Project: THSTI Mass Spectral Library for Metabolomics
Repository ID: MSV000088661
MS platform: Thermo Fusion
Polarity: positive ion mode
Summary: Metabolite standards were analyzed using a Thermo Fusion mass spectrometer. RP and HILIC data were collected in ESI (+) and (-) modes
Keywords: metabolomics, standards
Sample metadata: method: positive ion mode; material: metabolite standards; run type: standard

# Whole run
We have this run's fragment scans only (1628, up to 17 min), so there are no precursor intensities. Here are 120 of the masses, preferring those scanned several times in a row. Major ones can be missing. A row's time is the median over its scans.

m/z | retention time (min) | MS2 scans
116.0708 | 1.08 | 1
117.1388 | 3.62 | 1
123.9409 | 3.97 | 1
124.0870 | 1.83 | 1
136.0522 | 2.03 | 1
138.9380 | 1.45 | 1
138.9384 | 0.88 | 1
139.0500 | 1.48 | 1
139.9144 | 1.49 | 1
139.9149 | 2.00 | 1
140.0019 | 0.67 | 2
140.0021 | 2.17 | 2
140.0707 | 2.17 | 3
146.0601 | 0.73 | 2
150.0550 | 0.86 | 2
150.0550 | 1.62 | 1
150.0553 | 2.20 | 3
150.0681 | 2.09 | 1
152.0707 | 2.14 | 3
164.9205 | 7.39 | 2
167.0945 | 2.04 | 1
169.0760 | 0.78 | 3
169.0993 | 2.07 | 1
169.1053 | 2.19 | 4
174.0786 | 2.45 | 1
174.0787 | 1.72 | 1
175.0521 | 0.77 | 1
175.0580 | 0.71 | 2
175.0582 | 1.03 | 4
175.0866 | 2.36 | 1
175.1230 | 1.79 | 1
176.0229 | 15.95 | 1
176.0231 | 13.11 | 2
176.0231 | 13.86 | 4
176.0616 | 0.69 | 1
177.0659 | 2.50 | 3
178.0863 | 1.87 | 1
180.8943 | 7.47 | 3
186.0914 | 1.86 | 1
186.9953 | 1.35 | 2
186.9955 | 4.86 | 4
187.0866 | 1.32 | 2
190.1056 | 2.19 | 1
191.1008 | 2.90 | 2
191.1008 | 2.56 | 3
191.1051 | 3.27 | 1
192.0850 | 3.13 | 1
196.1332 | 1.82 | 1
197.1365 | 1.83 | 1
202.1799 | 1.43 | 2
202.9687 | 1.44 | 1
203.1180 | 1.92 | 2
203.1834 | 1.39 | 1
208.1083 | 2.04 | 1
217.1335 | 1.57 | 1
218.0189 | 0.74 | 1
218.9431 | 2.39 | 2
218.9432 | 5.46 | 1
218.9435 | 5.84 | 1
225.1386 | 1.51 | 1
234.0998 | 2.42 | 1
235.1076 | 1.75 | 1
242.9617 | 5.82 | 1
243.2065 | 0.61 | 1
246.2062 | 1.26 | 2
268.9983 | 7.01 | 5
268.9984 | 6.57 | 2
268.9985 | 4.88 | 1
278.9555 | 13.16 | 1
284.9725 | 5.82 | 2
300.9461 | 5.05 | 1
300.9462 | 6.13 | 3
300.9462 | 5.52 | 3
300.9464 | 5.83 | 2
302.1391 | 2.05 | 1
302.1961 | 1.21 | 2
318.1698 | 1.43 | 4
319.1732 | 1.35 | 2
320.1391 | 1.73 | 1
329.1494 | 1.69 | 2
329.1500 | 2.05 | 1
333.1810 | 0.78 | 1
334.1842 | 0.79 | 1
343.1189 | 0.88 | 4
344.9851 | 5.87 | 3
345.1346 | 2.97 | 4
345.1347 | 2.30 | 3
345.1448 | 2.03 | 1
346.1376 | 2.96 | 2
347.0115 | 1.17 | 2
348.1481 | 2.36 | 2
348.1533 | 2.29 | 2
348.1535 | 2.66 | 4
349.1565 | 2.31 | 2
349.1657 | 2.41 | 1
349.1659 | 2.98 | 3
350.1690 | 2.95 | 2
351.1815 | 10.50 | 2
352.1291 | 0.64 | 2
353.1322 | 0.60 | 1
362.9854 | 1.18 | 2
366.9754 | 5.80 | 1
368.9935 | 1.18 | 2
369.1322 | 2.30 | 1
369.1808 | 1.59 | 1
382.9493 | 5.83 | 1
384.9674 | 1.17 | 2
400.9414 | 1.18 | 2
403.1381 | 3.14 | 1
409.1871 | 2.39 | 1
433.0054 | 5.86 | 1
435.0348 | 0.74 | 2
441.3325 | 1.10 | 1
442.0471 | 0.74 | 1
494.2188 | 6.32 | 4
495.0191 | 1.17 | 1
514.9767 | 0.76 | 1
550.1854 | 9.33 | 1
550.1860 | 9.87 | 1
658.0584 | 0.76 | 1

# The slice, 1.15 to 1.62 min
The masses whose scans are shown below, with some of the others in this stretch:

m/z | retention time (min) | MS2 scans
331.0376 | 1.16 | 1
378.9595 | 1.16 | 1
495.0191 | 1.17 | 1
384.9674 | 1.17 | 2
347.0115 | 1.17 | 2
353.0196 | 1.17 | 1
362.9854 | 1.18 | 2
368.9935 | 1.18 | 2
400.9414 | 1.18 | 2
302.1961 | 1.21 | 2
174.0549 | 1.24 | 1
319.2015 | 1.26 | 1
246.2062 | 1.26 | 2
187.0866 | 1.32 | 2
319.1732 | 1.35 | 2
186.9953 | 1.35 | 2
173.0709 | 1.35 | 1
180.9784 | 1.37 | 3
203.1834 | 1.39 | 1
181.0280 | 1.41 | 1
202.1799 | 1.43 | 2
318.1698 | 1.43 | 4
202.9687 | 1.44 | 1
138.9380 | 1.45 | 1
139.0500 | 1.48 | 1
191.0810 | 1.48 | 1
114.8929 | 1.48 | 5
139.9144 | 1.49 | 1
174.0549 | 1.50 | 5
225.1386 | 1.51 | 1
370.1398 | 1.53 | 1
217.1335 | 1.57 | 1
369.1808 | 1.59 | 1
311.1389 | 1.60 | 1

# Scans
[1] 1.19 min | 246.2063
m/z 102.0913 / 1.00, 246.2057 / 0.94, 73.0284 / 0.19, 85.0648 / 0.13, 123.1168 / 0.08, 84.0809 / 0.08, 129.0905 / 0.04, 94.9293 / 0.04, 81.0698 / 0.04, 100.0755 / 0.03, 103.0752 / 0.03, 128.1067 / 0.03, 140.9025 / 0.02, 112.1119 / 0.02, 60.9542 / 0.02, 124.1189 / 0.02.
Ion formula C13H28NO3+; adduct and structure open. (p = 0.98).
Peaks: 246.2057: C13H28NO3+ (precursor) | 129.0905: C7H13O2+ (loss of C6H15NO) | 123.1168: C9H15+ | 102.0913: C5H12NO+ (loss of C8H16O2) | 85.0648: C5H9O+ (loss of C8H19NO2) | 84.0809: C5H10N+ (loss of C8H18O3) | 73.0284: C3H5O2+ (loss of C10H23NO)

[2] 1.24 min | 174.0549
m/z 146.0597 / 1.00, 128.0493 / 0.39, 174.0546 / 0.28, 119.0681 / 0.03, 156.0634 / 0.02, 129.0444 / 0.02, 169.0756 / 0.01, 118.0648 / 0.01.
Likely formula C10H7NO2 ([M+H]+, ion C10H8NO2+). (p = 0.99).
Peaks: 174.0546: C10H8NO2+ (precursor) | 146.0597: C9H8NO+ (loss of CO) | 128.0493: C9H6N+ (loss of CH2O2)
Chance of each structure for C10H7NO2 [M+H]+: 2-quinolinecarboxylic acid, O=C(O)c1ccc2ccccc2n1, p=47% | none of these, p=53%

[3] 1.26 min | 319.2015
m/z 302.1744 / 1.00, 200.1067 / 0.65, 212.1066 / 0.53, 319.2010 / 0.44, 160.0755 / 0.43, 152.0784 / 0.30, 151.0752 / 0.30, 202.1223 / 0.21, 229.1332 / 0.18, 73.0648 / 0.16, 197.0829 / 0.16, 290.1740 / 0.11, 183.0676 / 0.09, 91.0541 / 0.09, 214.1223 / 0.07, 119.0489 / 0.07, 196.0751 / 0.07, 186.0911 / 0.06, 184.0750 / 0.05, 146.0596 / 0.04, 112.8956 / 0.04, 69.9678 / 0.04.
Likely formula C18H26N2O3 ([M+H]+, ion C18H27N2O3+). (p = 0.88).
Peaks: 319.2010: C18H27N2O3+ (precursor) | 302.1744: C18H24NO3+ (loss of NH3) | 290.1740: C17H24NO3+ (loss of CH3N) | 229.1332: C14H17N2O+ (loss of C4H10O2) | 214.1223: C14H16NO+ (loss of C4H11NO2) | 202.1223: C13H16NO+ (loss of C5H11NO2) | 200.1067: C13H14NO+ (loss of C5H13NO2) | 186.0911: C12H12NO+ (loss of C6H15NO2) | 160.0755: C10H10NO+ (loss of C8H17NO2) | 151.0752: C9H11O2+ (loss of C9H16N2O) | 146.0596: C9H8NO+ (loss of C9H19NO2) | 119.0489: C8H7O+ | 91.0541: C7H7+ | 73.0648: C4H9O+

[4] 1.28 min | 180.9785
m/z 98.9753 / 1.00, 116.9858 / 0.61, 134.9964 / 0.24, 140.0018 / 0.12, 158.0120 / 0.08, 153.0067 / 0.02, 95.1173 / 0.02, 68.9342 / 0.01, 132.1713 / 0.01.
Reads as inorganic or metal-containing ion. (p = 0.80)

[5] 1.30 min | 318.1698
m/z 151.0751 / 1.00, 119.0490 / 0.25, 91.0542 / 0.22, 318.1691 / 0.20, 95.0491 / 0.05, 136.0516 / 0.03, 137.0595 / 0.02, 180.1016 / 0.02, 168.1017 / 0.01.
Ion formula C18H24NO4+; adduct and structure open. (p = 1.00). Class: Phenols.
Peaks: 318.1691: C18H24NO4+ (precursor) | 151.0751: C9H11O2+ (loss of C9H13NO2) | 119.0490: C8H7O+ (loss of C10H17NO3) | 95.0491: C6H7O+ | 91.0542: C7H7+

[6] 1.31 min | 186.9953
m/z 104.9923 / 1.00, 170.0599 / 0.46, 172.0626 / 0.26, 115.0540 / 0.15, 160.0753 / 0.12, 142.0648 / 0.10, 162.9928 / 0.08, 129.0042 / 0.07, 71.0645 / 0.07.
No formula scored well. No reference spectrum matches.

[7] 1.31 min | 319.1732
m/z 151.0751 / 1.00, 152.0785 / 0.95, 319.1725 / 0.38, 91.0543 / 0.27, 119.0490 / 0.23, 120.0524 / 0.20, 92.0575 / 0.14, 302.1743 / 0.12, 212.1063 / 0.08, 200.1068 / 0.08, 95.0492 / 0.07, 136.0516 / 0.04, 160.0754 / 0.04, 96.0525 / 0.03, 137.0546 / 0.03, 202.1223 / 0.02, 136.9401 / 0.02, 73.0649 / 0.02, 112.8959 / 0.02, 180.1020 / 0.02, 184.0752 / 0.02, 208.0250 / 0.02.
Ion formula C18H24NO4+; adduct and structure open. The selected precursor is its M+1 isotope peak. (p = 0.95)

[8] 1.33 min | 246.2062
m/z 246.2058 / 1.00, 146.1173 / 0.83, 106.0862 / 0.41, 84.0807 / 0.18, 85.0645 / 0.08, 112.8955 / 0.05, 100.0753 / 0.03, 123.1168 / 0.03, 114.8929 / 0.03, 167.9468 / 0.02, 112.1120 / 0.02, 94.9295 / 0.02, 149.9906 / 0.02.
Ion formula C13H28NO3+; adduct and structure open. (p = 1.00).
Peaks: 246.2058: C13H28NO3+ (precursor) | 146.1173: C7H16NO2+ (loss of C6H12O) | 106.0862: C4H12NO2+ (loss of C9H16O) | 85.0645: C5H9O+ (loss of C8H19NO2) | 84.0807: C5H10N+ (loss of C8H18O3)

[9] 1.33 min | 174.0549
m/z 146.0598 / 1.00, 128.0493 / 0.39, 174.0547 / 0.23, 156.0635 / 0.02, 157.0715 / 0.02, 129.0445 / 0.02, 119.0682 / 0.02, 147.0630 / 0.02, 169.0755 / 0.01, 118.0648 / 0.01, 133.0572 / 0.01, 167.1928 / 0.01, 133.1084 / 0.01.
Likely formula C10H7NO2 ([M+H]+, ion C10H8NO2+). (p = 0.99).
Peaks: 174.0547: C10H8NO2+ (precursor) | 146.0598: C9H8NO+ (loss of CO) | 128.0493: C9H6N+ (loss of CH2O2)
Chance of each structure for C10H7NO2 [M+H]+: 2-quinolinecarboxylic acid, O=C(O)c1ccc2ccccc2n1, p=47% | none of these, p=53%

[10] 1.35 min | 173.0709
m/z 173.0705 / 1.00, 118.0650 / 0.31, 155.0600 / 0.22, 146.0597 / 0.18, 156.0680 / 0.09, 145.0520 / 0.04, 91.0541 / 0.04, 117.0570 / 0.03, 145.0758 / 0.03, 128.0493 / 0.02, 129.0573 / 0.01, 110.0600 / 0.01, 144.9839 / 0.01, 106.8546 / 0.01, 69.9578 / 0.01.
Likely formula C10H8N2O ([M+H]+, ion C10H9N2O+). (p = 0.94).
Peaks: 173.0705: C10H9N2O+ (precursor) | 156.0680: C10H8N2+• | 155.0600: C10H7N2+ (loss of H2O) | 146.0597: C9H8NO+ (loss of HCN) | 145.0758: C9H9N2+ (loss of CO) | 145.0520: C9H7NO+• | 128.0493: C9H6N+ (loss of CH3NO) | 118.0650: C8H8N+ (loss of C2HNO) | 117.0570: C8H7N+• | 91.0541: C7H7+ (loss of C3H2N2O)

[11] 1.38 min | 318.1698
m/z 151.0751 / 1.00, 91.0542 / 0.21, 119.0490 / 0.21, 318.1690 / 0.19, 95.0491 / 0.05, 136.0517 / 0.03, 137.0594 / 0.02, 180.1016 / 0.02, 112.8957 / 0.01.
Ion formula C18H24NO4+; adduct and structure open. (p = 1.00).
Peaks: 318.1690: C18H24NO4+ (precursor) | 151.0751: C9H11O2+ (loss of C9H13NO2) | 119.0490: C8H7O+ (loss of C10H17NO3) | 95.0491: C6H7O+ | 91.0542: C7H7+

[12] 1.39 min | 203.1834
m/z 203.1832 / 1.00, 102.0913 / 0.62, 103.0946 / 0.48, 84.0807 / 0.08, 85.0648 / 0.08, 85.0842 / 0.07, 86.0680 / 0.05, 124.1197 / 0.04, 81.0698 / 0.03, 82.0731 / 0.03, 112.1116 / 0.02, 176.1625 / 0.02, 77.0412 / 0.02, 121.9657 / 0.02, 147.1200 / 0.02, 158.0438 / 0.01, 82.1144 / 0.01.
[M+H]+ of C11H23NO2, probably 4-Hydroxy-1-(2-hydroxyethyl)-2,2,6,6-tetramethylpiperidine, CC1(C)CC(O)CC(C)(C)N1CCO. The selected precursor is its M+1 isotope peak. (p = 0.73)

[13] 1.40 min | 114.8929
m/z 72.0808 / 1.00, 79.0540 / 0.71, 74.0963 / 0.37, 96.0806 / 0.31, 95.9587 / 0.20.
No formula scored well. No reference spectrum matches.

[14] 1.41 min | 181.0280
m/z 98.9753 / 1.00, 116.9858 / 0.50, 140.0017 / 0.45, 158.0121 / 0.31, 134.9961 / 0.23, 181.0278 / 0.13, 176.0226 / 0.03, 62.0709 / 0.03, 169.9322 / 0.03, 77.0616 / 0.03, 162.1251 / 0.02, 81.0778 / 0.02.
Probably not a sample metabolite as such: calcium adduct ion, CaC6H9N2O2+. (p = 0.89)

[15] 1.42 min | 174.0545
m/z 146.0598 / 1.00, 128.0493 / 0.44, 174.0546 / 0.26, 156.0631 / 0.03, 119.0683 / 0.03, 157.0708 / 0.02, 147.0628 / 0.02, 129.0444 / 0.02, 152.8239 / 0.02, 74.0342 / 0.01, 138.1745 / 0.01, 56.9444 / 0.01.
Likely formula C10H7NO2 ([M+H]+, ion C10H8NO2+). (p = 0.99).
Peaks: 174.0546: C10H8NO2+ (precursor) | 146.0598: C9H8NO+ (loss of CO) | 128.0493: C9H6N+ (loss of CH2O2)
Chance of each structure for C10H7NO2 [M+H]+: 2-quinolinecarboxylic acid, O=C(O)c1ccc2ccccc2n1, p=47% | none of these, p=53%

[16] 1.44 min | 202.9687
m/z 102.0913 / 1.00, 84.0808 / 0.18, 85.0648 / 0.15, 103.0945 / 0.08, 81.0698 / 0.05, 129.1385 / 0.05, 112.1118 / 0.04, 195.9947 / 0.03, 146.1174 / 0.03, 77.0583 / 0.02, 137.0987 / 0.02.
No formula scored well. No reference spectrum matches.

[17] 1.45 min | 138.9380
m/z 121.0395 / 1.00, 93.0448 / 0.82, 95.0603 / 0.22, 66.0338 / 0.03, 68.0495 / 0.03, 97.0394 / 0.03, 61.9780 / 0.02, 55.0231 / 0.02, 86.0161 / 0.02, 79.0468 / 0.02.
No formula scored well. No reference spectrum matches.

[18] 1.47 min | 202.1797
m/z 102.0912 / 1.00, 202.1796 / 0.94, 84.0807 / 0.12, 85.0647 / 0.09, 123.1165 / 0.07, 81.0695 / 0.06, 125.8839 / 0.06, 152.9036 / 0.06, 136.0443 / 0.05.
[M+H]+, C11H23NO2, CC1(C)CC(O)CC(C)(C)N1CCO, 4-Hydroxy-1-(2-hydroxyethyl)-2,2,6,6-tetramethylpiperidine [level 2].
Peaks: 202.1796: C11H24NO2+ (precursor) | 123.1165: C9H15+ | 102.0912: C5H12NO+ (loss of C6H12O) | 85.0647: C5H9O+ (loss of C6H15NO) | 84.0807: C5H10N+ tetrahydropyridinium (piperidine type) | 81.0695: C6H9+

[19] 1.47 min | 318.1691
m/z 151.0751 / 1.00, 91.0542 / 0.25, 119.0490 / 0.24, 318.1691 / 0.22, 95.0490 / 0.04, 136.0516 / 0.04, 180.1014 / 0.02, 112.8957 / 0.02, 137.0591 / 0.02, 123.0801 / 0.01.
Ion formula C18H24NO4+; adduct and structure open. (p = 1.00). Class: Phenols.
Peaks: 318.1691: C18H24NO4+ (precursor) | 151.0751: C9H11O2+ (loss of C9H13NO2) | 119.0490: C8H7O+ (loss of C10H17NO3) | 95.0490: C6H7O+ | 91.0542: C7H7+

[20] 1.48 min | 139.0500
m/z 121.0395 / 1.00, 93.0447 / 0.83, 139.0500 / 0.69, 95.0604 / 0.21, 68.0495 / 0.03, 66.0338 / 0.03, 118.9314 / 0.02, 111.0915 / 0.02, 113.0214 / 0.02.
[M+H]+ of C6H6N2O2, probably Urocanic acid, O=C(O)C=Cc1cnc[nH]1. (p = 0.80).
Peaks: 139.0500: C6H7N2O2+ (precursor) | 121.0395: C6H5N2O+ (loss of H2O) | 95.0604: C5H7N2+ (loss of CO2) | 93.0447: C5H5N2+ (loss of CH2O2)
Chance of each structure for C6H6N2O2 [M+H]+: Urocanic acid, O=C(O)C=Cc1cnc[nH]1, p=80% | none of these, p=20%

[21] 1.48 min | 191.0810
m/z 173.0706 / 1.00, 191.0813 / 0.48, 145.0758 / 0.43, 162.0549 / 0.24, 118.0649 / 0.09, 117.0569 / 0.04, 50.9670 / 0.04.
Ion formula C10H11N2O2+; adduct and structure open. (p = 1.00).
Peaks: 191.0813: C10H11N2O2+ (precursor) | 173.0706: C10H9N2O+ (loss of H2O) | 162.0549: C9H8NO2+ (loss of CH3N) | 145.0758: C9H9N2+ (loss of CH2O2) | 118.0649: C8H8N+ (loss of C2H3NO2)

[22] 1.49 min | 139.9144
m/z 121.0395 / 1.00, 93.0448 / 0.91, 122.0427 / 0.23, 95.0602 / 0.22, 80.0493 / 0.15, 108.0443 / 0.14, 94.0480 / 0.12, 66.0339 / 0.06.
No formula scored well. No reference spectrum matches.

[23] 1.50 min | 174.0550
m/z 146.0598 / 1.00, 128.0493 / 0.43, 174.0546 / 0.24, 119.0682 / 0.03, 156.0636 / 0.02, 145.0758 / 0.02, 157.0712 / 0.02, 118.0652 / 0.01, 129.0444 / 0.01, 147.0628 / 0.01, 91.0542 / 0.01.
Likely formula C10H7NO2 ([M+H]+, ion C10H8NO2+). (p = 0.99).
Peaks: 174.0546: C10H8NO2+ (precursor) | 146.0598: C9H8NO+ (loss of CO) | 128.0493: C9H6N+ (loss of CH2O2)
Chance of each structure for C10H7NO2 [M+H]+: 2-quinolinecarboxylic acid, O=C(O)c1ccc2ccccc2n1, p=47% | none of these, p=53%

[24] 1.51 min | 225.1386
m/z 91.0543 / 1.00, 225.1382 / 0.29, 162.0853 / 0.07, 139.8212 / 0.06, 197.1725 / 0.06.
Likely formula C15H16N2 ([M+H]+, ion C15H17N2+). (p = 0.89).
Peaks: 225.1382: C15H17N2+ (precursor) | 91.0543: C7H7+ (loss of C8H10N2)

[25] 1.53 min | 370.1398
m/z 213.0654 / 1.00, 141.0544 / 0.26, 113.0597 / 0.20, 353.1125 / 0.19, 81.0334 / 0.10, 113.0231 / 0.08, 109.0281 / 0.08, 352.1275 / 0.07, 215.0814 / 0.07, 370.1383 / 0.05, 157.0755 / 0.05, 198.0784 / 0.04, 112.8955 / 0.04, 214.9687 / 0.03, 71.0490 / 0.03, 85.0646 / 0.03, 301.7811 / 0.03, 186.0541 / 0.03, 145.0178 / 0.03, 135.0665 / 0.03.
Ion formula C19H20N3O5+; adduct and structure open. (p = 0.94).
Peaks: 370.1383: C19H20N3O5+ (precursor) | 353.1125: C19H17N2O5+ (loss of NH3) | 215.0814: C12H11N2O2+ (loss of C7H9NO3) | 213.0654: C12H9N2O2+ (loss of C7H11NO3) | 157.0755: C10H9N2+ | 141.0544: C7H9O3+ | 113.0597: C6H9O2+ | 113.0231: C5H5O3+ | 109.0281: C6H5O2+ | 81.0334: C5H5O+

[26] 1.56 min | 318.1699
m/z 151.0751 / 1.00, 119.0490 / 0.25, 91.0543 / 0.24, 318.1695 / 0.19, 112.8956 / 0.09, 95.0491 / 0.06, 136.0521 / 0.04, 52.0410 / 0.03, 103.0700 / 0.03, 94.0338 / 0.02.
Ion formula C18H24NO4+; adduct and structure open. (p = 1.00).
Peaks: 318.1695: C18H24NO4+ (precursor) | 151.0751: C9H11O2+ (loss of C9H13NO2) | 119.0490: C8H7O+ (loss of C10H17NO3) | 95.0491: C6H7O+ | 91.0543: C7H7+

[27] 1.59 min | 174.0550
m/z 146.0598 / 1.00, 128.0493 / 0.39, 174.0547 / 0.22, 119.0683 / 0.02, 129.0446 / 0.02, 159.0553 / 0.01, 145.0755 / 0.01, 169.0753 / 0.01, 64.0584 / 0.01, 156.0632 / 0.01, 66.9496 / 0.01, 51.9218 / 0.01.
Likely formula C10H7NO2 ([M+H]+, ion C10H8NO2+). (p = 0.99).
Peaks: 174.0547: C10H8NO2+ (precursor) | 146.0598: C9H8NO+ (loss of CO) | 128.0493: C9H6N+ (loss of CH2O2)
Chance of each structure for C10H7NO2 [M+H]+: 2-quinolinecarboxylic acid, O=C(O)c1ccc2ccccc2n1, p=47% | none of these, p=53%

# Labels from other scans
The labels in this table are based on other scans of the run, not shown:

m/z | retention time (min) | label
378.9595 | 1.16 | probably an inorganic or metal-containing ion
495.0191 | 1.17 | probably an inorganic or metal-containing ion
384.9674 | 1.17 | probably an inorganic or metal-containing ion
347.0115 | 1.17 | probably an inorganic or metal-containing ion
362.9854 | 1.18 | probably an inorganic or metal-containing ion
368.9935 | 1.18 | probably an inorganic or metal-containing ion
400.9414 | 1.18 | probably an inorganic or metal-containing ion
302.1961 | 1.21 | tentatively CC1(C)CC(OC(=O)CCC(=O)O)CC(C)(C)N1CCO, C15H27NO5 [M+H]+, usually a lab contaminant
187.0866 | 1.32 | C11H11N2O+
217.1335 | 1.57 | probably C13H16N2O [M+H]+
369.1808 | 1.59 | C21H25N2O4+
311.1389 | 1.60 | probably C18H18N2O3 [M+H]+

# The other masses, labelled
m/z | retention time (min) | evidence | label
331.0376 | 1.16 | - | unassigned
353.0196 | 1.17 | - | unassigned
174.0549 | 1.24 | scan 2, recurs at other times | probably C10H7NO2 [M+H]+ (perhaps background, or a peak's tail)
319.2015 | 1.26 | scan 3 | probably C18H26N2O3 [M+H]+
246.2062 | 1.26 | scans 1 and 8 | C13H28NO3+
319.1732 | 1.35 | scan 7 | perhaps an isotope peak of C18H24NO4+
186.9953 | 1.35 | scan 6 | unassigned
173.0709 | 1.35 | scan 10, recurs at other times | probably C10H8N2O [M+H]+ (perhaps background, or a peak's tail)
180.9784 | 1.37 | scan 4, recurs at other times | probably an inorganic or metal-containing ion (perhaps background, or a peak's tail)
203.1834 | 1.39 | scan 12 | perhaps an isotope peak of C11H24NO2+
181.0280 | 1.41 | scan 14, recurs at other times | probably a calcium adduct ion (perhaps background, or a peak's tail)
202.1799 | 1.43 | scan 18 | putatively 4-Hydroxy-1-(2-hydroxyethyl)-2,2,6,6-tetramethylpiperidine, C11H23NO2 [M+H]+, usually a lab contaminant
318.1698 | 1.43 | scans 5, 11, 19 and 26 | C18H24NO4+
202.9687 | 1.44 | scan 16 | unassigned
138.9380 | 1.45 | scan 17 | unassigned
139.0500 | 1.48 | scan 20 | likely Urocanic acid, C6H6N2O2 [M+H]+
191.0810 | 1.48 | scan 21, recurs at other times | C10H11N2O2+ (perhaps background, or a peak's tail)
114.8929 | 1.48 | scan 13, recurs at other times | unassigned (perhaps background, or a peak's tail)
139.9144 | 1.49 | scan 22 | unassigned
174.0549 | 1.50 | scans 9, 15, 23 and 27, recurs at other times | probably C10H7NO2 [M+H]+ (perhaps background, or a peak's tail)
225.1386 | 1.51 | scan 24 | probably C15H16N2 [M+H]+
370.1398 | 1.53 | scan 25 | C19H20N3O5+